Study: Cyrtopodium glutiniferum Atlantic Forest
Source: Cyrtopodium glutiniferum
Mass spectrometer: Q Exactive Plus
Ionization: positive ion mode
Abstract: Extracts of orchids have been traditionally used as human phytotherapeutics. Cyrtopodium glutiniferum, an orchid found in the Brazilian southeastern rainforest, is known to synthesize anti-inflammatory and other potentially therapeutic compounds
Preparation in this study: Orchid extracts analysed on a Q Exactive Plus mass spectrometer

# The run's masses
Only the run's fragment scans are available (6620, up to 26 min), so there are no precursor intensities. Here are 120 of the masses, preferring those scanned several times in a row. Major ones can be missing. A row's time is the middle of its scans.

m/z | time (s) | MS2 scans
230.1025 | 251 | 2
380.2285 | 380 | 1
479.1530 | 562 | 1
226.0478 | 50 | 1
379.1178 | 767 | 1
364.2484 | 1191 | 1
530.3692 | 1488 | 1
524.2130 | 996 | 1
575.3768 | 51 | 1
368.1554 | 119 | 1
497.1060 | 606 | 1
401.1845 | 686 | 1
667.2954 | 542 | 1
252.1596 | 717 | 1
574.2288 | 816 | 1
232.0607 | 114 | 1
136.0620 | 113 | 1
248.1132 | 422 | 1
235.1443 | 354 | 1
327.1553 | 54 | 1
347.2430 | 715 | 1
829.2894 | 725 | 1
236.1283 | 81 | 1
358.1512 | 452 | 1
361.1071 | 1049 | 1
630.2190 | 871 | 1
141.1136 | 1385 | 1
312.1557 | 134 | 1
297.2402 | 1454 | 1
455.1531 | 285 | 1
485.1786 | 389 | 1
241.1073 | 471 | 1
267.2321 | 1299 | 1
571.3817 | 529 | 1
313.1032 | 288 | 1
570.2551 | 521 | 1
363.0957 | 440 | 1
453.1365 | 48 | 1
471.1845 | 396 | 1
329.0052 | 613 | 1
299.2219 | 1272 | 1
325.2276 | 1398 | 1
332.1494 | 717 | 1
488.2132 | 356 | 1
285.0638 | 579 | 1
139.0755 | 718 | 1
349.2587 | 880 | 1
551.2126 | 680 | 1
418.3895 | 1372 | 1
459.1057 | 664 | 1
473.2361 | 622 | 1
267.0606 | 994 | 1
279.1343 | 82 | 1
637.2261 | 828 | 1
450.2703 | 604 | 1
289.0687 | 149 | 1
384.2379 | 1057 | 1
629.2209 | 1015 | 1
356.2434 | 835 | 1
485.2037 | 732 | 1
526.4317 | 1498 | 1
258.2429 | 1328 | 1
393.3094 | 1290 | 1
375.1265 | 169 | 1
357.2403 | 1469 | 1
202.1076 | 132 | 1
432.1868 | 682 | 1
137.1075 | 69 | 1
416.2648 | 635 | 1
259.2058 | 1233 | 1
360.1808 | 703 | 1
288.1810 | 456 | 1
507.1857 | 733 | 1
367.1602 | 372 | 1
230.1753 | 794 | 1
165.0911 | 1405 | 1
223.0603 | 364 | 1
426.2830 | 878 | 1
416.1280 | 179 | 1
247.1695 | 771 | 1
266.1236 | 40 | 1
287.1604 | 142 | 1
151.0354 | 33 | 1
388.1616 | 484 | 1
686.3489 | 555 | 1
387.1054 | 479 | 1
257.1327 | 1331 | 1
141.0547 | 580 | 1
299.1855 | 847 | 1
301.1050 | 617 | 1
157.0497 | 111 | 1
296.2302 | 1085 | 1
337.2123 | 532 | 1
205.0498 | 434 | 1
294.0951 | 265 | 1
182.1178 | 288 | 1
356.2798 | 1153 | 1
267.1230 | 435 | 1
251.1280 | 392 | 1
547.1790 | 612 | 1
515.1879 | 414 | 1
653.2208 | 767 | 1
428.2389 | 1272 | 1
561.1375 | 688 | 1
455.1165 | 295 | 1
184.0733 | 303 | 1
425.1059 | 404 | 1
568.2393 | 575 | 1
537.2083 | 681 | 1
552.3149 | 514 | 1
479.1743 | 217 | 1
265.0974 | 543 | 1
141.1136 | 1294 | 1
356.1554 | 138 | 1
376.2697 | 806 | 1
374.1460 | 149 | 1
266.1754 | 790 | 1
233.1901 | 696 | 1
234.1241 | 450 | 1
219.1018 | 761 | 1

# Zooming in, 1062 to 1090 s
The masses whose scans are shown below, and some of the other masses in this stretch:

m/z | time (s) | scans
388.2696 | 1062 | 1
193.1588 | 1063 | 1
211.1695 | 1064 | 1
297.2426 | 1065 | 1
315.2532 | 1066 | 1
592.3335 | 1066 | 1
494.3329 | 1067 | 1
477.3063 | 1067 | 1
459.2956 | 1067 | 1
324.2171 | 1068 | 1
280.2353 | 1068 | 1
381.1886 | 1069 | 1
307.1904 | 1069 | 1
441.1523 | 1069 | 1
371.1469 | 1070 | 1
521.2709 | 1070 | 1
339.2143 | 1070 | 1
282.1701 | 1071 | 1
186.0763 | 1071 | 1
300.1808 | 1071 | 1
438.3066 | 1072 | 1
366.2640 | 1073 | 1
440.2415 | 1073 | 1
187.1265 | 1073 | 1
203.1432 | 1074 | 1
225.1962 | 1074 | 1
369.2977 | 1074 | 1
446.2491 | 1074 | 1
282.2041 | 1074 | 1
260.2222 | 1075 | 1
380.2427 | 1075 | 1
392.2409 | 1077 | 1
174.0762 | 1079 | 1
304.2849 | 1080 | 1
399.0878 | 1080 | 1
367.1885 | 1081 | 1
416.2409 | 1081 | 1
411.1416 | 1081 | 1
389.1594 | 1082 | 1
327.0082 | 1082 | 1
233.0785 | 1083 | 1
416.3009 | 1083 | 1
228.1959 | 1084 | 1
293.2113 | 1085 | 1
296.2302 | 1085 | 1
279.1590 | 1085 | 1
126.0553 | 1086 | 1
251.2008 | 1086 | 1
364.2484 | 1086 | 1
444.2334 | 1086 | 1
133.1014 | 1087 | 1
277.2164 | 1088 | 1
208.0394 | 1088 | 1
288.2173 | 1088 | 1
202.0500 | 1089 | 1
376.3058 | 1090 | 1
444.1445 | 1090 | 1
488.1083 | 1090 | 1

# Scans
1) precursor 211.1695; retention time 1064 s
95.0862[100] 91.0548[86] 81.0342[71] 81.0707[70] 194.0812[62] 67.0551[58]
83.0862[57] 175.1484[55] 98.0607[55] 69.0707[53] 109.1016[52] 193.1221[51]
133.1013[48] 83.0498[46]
A weak lead: FA 13:1;O, C13H24O3, [M+H-H2O]+.
Peak assignments:
175.1484: C13H19+
133.1013: C10H13+
109.1016: C8H13+
95.0862: C7H11+
91.0548: C7H7+
83.0862: C6H11+
83.0498: C5H7O+
81.0707: C6H9+
81.0342: C5H5O+
69.0707: C5H9+
67.0551: C5H7+

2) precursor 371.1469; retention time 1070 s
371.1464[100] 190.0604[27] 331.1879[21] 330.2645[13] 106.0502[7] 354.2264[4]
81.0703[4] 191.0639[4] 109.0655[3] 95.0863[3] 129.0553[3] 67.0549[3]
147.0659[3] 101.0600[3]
Tentative composition C19H24NaO6+.

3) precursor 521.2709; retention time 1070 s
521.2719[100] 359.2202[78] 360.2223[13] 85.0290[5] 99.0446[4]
Mass differences fit C6H10O5 to 359.2202. Small ions: 85.0290 C4H5O2+.

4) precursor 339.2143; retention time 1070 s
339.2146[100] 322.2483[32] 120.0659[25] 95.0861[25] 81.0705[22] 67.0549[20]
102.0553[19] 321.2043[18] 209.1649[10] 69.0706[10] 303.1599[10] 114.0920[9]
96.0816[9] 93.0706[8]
Mass differences fit H2O to 321.2043. Small ions: 120.0659 C4H10NO3+, 114.0920 C6H12NO+, 102.0553 C4H8NO2+, 96.0816 C6H10N+, 95.0861 C7H11+, 93.0706 C7H9+, 81.0705 C6H9+, 69.0706 C5H9+, 67.0549 C5H7+.

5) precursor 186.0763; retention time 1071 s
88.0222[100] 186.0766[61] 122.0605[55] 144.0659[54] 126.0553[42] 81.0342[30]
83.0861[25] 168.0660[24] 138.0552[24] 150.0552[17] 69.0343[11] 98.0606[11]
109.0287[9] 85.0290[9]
The ion is C8H12NO4+.
Possible structures (probability):
N-Acetyl-D-Mannosamine, CC(=O)NC(C=O)C(O)C(O)C(O)CO as [M+H-2H2O]+: 0.21
2-Acetamidoglucal, CC(=O)NC1=COC(CO)C(O)C1O as [M+H-H2O]+: 0.06
CC(=O)NC1C2OCC(O2)C(O)C1O as [M+H-H2O]+: 0.04
none of these: 0.69
Peak assignments:
186.0766: C8H12NO4+ precursor
168.0660: C8H10NO3+
150.0552: C8H8NO2+
144.0659: C6H10NO3+
138.0552: C7H8NO2+
126.0553: C6H8NO2+
122.0605: C7H8NO+
109.0287: C6H5O2+
98.0606: C5H8NO+
85.0290: C4H5O2+
83.0861: C6H11+
81.0342: C5H5O+
69.0343: C4H5O+

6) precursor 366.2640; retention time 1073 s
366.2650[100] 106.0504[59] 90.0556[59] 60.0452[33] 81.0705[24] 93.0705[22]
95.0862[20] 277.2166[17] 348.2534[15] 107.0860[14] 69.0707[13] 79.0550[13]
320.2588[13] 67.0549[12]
C21H36NO4+; most likely C21H35NO4 as [M+H]+. No structure assigned. Likely class: Carboxylic acids and derivatives.
Peak assignments:
366.2650: C21H36NO4+ precursor
320.2588: C20H34NO2+
277.2166: C18H29O2+
107.0860: C8H11+
106.0504: C3H8NO3+
95.0862: C7H11+
93.0705: C7H9+
90.0556: C3H8NO2+
81.0705: C6H9+
79.0550: C6H7+
69.0707: C5H9+
67.0549: C5H7+
60.0452: C2H6NO+

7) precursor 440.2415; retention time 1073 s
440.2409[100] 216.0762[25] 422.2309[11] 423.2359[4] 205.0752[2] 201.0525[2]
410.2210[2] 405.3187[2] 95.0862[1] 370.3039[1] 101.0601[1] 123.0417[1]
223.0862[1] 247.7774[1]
Small ions: 101.0601 C5H9O2+, 95.0862 C7H11+.

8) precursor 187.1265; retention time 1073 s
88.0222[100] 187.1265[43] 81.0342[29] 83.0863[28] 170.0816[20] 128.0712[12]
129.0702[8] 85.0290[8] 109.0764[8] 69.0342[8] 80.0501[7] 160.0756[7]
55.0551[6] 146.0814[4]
[M+H]+ of C9H18N2S; a weak lead is 3-cyclohexyl-1,1-dimethylthiourea, CN(C)C(=S)NC1CCCCC1 or something close to it.
Possible structures for C9H18N2S [M+H]+ (probability):
3-cyclohexyl-1,1-dimethylthiourea, CN(C)C(=S)NC1CCCCC1: 0.34
none of these: 0.66
Peak assignments:
187.1265: C9H19N2S+ precursor
109.0764: C6H9N2+
88.0222: C3H6NS+
83.0863: C6H11+
80.0501: C5H6N+
55.0551: C4H7+

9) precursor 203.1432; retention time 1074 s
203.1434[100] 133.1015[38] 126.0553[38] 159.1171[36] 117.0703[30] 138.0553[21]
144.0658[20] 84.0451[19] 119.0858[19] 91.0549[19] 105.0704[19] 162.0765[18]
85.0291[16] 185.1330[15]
Tentative composition C14H19O+. This scan alone may not settle the call.
Peak assignments:
203.1434: C14H19O+ precursor
185.1330: C14H17+
159.1171: C12H15+
133.1015: C10H13+
119.0858: C9H11+
117.0703: C9H9+
105.0704: C8H9+
91.0549: C7H7+

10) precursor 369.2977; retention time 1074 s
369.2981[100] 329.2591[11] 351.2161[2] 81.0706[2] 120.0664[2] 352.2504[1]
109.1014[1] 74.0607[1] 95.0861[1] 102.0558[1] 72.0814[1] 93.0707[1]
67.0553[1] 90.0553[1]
Small ions: 120.0664 C4H10NO3+, 109.1014 C8H13+, 102.0558 C4H8NO2+, 95.0861 C7H11+, 93.0707 C7H9+, 90.0553 C3H8NO2+, 81.0706 C6H9+, 74.0607 C3H8NO+, 72.0814 C4H10N+.

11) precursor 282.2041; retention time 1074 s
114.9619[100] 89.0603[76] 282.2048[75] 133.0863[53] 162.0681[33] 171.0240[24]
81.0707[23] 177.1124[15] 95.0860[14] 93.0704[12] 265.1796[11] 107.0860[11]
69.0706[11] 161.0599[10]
C14H29NNaO3+; most likely C14H29NO3 as [M+Na]+. No structure assigned. Likely class: Fatty Acyls. This ion alone may not settle the call.
Peak assignments:
282.2048: C14H29NNaO3+ precursor
107.0860: C8H11+
95.0860: C7H11+
93.0704: C7H9+
81.0707: C6H9+
69.0706: C5H9+

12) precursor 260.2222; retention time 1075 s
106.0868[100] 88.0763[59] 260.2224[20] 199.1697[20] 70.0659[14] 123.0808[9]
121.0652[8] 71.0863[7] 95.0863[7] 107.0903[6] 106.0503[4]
Appears at about the same time as scan 11, and the two masses fit one molecule, C14H29NO3, as [M+Na]+ there and [M+H]+ here. Likely N,N-bis(2-hydroxyethyl)decanamide, CCCCCCCCCC(=O)N(CCO)CCO (C14H29NO3, [M+H]+). Likely class: Fatty Acyls.
Possible structures for C14H29NO3 [M+H]+ (probability):
N,N-bis(2-hydroxyethyl)decanamide, CCCCCCCCCC(=O)N(CCO)CCO: 0.75
none of these: 0.25
Peak assignments:
260.2224: C14H30NO3+ precursor
199.1697: C12H23O2+
123.0808: C8H11O+
121.0652: C8H9O+
106.0868: C4H12NO2+ (piece *N(CCO)CCO)
106.0503: C3H8NO3+
95.0863: C7H11+
88.0763: C4H10NO+
71.0863: C5H11+ (piece *CCCCC)
70.0659: C4H8N+

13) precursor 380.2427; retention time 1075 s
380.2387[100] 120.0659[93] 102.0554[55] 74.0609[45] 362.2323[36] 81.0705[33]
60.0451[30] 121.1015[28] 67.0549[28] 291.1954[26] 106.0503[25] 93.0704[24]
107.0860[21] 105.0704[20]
Mass differences fit H2O to 362.2323. Small ions: 121.1015 C9H13+, 120.0659 C4H10NO3+, 107.0860 C8H11+, 106.0503 C3H8NO3+, 105.0704 C8H9+, 102.0554 C4H8NO2+, 93.0704 C7H9+, 81.0705 C6H9+, 67.0549 C5H7+, 60.0451 C2H6NO+.

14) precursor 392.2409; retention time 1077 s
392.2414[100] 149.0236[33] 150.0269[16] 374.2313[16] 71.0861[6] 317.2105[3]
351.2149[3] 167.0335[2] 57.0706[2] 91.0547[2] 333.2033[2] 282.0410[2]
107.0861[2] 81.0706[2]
Tentative composition C20H35NNaO5+. This ion alone may not settle the call.
Peak assignments:
392.2414: C20H35NNaO5+ precursor
374.2313: C20H33NNaO4+
351.2149: C18H32NaO5+
317.2105: C18H30NaO3+
149.0236: C8H5O3+
107.0861: C8H11+
91.0547: C7H7+
81.0706: C6H9+
71.0861: C5H11+
57.0706: C4H9+

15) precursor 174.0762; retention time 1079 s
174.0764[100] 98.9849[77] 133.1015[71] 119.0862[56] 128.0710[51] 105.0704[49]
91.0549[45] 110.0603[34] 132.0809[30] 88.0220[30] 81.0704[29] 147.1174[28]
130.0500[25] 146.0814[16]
Tentative composition C7H12NO4+.

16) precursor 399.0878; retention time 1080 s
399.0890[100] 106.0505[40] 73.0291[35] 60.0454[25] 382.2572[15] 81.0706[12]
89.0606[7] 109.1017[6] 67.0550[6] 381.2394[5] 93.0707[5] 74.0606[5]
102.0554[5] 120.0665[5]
Small ions: 109.1017 C8H13+, 106.0505 C3H8NO3+, 102.0554 C4H8NO2+, 93.0707 C7H9+, 81.0706 C6H9+, 74.0606 C3H8NO+, 73.0291 C3H5O2+, 67.0550 C5H7+.

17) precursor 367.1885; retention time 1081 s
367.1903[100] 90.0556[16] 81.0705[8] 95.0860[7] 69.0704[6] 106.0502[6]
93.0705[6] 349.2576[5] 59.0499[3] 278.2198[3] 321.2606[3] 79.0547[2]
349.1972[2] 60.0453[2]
C18H32KO5+; most likely C18H32O5 as [M+K]+. No structure assigned. This ion alone may not settle the call.
Peak assignments:
367.1903: C18H32KO5+ precursor
95.0860: C7H11+
93.0705: C7H9+
81.0705: C6H9+
79.0547: C6H7+
69.0704: C5H9+
59.0499: C3H7O+

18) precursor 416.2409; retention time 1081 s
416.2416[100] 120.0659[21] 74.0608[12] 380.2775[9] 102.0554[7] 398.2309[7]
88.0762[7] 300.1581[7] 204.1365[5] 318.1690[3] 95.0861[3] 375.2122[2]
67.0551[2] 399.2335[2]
C22H35NNaO5+; most likely C22H35NO5 as [M+Na]+. No structure assigned. This ion alone may not settle the call.
Peak assignments:
416.2416: C22H35NNaO5+ precursor
398.2309: C22H33NNaO4+
318.1690: C16H25NNaO4+
300.1581: C16H23NNaO3+
204.1365: C11H19NNaO+
120.0659: C4H10NO3+
102.0554: C4H8NO2+
95.0861: C7H11+
88.0762: C4H10NO+
74.0608: C3H8NO+
67.0551: C5H7+

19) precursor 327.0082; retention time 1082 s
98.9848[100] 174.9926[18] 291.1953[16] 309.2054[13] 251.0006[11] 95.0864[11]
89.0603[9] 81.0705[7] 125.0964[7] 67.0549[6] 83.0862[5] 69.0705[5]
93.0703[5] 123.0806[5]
Tentative composition C9H19Cl3O4P+.

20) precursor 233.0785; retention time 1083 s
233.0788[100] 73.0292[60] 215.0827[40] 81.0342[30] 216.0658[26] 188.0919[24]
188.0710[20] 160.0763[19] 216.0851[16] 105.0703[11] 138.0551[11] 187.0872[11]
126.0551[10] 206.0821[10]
Tentative composition C11H14NaO4+. This spectrum alone may not be enough to confirm it.

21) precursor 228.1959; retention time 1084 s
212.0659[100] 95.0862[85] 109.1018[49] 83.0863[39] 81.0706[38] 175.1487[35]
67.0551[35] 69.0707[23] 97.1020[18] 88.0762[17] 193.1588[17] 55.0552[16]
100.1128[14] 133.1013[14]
C13H26NO2+; most likely C13H25NO2 as [M+H]+. No structure assigned.
Peak assignments:
193.1588: C13H21O+
175.1487: C13H19+
133.1013: C10H13+
109.1018: C8H13+
100.1128: C6H14N+
97.1020: C7H13+
95.0862: C7H11+
88.0762: C4H10NO+
83.0863: C6H11+
81.0706: C6H9+
69.0707: C5H9+
67.0551: C5H7+
55.0552: C4H7+

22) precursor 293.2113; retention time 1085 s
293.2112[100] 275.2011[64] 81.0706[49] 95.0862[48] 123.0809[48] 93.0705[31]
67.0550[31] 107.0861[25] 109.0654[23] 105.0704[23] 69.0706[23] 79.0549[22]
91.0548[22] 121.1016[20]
The ion is C18H29O3+. Likely class: Fatty Acyls.
Peak assignments:
293.2112: C18H29O3+ precursor
275.2011: C18H27O2+
123.0809: C8H11O+
121.1016: C9H13+
109.0654: C7H9O+
107.0861: C8H11+
105.0704: C8H9+
95.0862: C7H11+
93.0705: C7H9+
91.0548: C7H7+
81.0706: C6H9+
79.0549: C6H7+
69.0706: C5H9+
67.0550: C5H7+

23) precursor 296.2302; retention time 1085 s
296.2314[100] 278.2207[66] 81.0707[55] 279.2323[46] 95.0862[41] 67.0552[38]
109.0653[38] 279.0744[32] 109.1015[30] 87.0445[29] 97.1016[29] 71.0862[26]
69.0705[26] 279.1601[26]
Tentative composition C18H31O3+. The selected precursor is its M+1 isotope peak.

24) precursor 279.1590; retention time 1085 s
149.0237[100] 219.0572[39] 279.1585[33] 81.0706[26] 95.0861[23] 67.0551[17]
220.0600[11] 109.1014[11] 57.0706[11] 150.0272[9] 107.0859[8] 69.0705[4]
C16H23O4+; most likely C16H22O4 as [M+H]+. No structure assigned. Likely class: Benzene and substituted derivatives.
Peak assignments:
279.1585: C16H23O4+ precursor
149.0237: C8H5O3+
109.1014: C8H13+
107.0859: C8H11+
95.0861: C7H11+
81.0706: C6H9+
69.0705: C5H9+
67.0551: C5H7+
57.0706: C4H9+

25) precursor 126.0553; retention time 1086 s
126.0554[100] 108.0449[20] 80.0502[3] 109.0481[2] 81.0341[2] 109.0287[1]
The ion is C6H8NO2+.
Peak assignments:
126.0554: C6H8NO2+ precursor
109.0287: C6H5O2+
108.0449: C6H6NO+
81.0341: C5H5O+
80.0502: C5H6N+

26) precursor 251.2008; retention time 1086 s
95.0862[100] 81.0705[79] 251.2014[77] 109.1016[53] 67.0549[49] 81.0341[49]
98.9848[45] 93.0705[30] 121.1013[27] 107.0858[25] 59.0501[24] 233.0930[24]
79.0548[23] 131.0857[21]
The ion is C16H27O2+.
Peak assignments:
251.2014: C16H27O2+ precursor
131.0857: C10H11+
121.1013: C9H13+
109.1016: C8H13+
107.0858: C8H11+
95.0862: C7H11+
93.0705: C7H9+
81.0705: C6H9+
81.0341: C5H5O+
79.0548: C6H7+
67.0549: C5H7+
59.0501: C3H7O+

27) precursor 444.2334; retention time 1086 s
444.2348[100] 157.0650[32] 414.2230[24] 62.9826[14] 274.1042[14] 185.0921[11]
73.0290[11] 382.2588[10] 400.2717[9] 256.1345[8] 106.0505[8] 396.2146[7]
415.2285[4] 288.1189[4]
Mass differences fit CH2O to 414.2230. Small ions: 157.0650 C11H9O+, 106.0505 C3H8NO3+, 73.0290 C3H5O2+.

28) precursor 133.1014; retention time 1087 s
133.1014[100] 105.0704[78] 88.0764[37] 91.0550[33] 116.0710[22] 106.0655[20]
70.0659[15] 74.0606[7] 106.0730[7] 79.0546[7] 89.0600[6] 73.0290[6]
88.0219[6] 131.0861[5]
Mass differences fit C2H4 to 105.0704, C3H6 to 91.0550. Small ions: 131.0861 C10H11+, 105.0704 C8H9+, 91.0550 C7H7+, 79.0546 C6H7+. Commonly read as 91.0550 (benzyl or tropylium), though other structures fit.

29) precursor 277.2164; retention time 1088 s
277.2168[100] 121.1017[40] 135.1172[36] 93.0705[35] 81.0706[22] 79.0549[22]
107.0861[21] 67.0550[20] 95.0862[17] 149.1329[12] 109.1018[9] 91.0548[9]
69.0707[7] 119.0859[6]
The ion is C18H29O2+.
Peak assignments:
277.2168: C18H29O2+ precursor
149.1329: C11H17+
135.1172: C10H15+
121.1017: C9H13+
119.0859: C9H11+
109.1018: C8H13+
107.0861: C8H11+
95.0862: C7H11+
93.0705: C7H9+
91.0548: C7H7+
81.0706: C6H9+
79.0549: C6H7+
69.0707: C5H9+
67.0550: C5H7+

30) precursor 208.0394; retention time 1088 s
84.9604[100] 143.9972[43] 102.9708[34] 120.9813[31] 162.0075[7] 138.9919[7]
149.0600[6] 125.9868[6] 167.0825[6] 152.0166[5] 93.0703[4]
Probably not a sample metabolite as such: calcium adduct ion, CaC7H10N3O2+.

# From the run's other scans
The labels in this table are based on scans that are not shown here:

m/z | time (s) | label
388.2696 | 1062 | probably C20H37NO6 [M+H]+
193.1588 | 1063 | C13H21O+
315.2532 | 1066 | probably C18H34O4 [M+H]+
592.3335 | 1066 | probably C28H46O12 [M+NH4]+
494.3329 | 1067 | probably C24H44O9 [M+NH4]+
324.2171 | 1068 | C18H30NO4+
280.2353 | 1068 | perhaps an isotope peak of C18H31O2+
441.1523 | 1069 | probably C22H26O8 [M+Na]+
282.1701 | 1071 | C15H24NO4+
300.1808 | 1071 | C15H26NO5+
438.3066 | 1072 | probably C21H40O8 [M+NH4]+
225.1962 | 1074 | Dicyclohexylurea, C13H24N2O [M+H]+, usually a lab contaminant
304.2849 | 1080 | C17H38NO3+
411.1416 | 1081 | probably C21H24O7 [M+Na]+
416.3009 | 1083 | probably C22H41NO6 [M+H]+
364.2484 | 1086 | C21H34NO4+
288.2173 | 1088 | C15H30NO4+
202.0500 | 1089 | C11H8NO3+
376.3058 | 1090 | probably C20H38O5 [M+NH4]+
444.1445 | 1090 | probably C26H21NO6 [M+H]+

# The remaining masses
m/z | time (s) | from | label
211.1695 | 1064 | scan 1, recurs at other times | tentatively FA 13:1;O, C13H24O3 [M+H-H2O]+ (perhaps background, or a peak's tail)
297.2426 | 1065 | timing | probably [M+H-H2O]+ of the molecule that gives 315.2532 (C18H34O4)
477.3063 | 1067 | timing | probably [M+H]+ of the molecule that gives 494.3329 (C24H44O9)
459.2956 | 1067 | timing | probably [M+H-H2O]+ of the molecule that gives 494.3329 (C24H44O9)
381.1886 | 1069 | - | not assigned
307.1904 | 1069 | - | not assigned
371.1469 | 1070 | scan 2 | tentatively C19H24NaO6+
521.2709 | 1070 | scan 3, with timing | probably [M+2Na-H]+ of the molecule that gives 494.3329 (C24H44O9)
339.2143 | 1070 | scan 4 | not assigned
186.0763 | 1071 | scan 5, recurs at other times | C8H12NO4+ (perhaps background, or a peak's tail)
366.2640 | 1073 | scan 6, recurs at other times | probably C21H35NO4 [M+H]+ (perhaps background, or a peak's tail)
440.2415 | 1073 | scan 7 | not assigned
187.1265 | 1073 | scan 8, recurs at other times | tentatively 3-cyclohexyl-1,1-dimethylthiourea or an isomer, C9H18N2S [M+H]+ (perhaps background, or a peak's tail)
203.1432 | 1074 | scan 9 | tentatively C14H19O+
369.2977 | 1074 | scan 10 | not assigned
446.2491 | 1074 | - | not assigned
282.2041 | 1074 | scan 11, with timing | probably [M+Na]+ of the molecule that gives 260.2222 (likely N,N-bis(2-hydroxyethyl)decanamide), usually a lab contaminant
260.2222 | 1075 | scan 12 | likely N,N-bis(2-hydroxyethyl)decanamide, C14H29NO3 [M+H]+, usually a lab contaminant
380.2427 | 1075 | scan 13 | not assigned
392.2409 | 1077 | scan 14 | tentatively C20H35NNaO5+
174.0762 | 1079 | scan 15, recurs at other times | tentatively C7H12NO4+ (perhaps background, or a peak's tail)
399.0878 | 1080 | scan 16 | not assigned
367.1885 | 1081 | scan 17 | probably C18H32O5 [M+K]+
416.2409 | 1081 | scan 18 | probably C22H35NO5 [M+Na]+
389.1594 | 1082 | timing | probably [M+H]+ of the molecule that gives 411.1416 (C21H24O7)
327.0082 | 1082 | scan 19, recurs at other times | tentatively C9H19Cl3O4P+ (perhaps background, or a peak's tail)
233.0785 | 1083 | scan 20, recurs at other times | tentatively C11H14NaO4+ (perhaps background, or a peak's tail)
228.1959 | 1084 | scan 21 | probably C13H25NO2 [M+H]+
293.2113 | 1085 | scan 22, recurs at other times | C18H29O3+ (perhaps background, or a peak's tail)
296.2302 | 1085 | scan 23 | perhaps an isotope peak of C18H31O3+
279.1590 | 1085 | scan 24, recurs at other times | probably C16H22O4 [M+H]+ (perhaps background, or a peak's tail)
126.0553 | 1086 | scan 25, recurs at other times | C6H8NO2+ (perhaps background, or a peak's tail)
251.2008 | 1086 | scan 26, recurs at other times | C16H27O2+ (perhaps background, or a peak's tail)
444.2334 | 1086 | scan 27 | not assigned
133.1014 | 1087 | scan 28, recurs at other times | not assigned (perhaps background, or a peak's tail)
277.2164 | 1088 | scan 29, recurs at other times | C18H29O2+ (perhaps background, or a peak's tail)
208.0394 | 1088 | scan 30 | probably a calcium adduct ion
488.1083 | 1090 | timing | probably [M+2Na-H]+ of the molecule that gives 444.1445 (C26H21NO6)

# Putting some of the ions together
- At 1066 s, 2 masses probably come from one molecule, C18H34O4: 315.2532 [M+H]+ and 297.2426 [M+H-H2O]+.
- At 1067 s, 4 masses probably come from one molecule, C24H44O9: 494.3329 [M+NH4]+, 477.3063 [M+H]+, 459.2956 [M+H-H2O]+ and 521.2709 [M+2Na-H]+.
- At 1075 s, 2 masses probably come from one molecule, likely N,N-bis(2-hydroxyethyl)decanamide (C14H29NO3), usually a lab contaminant: 260.2222 [M+H]+ and 282.2041 [M+Na]+.
- At 1081 s, 2 masses probably come from one molecule, C21H24O7: 411.1416 [M+Na]+ and 389.1594 [M+H]+.
- At 1090 s, 2 masses probably come from one molecule, C26H21NO6: 444.1445 [M+H]+ and 488.1083 [M+2Na-H]+.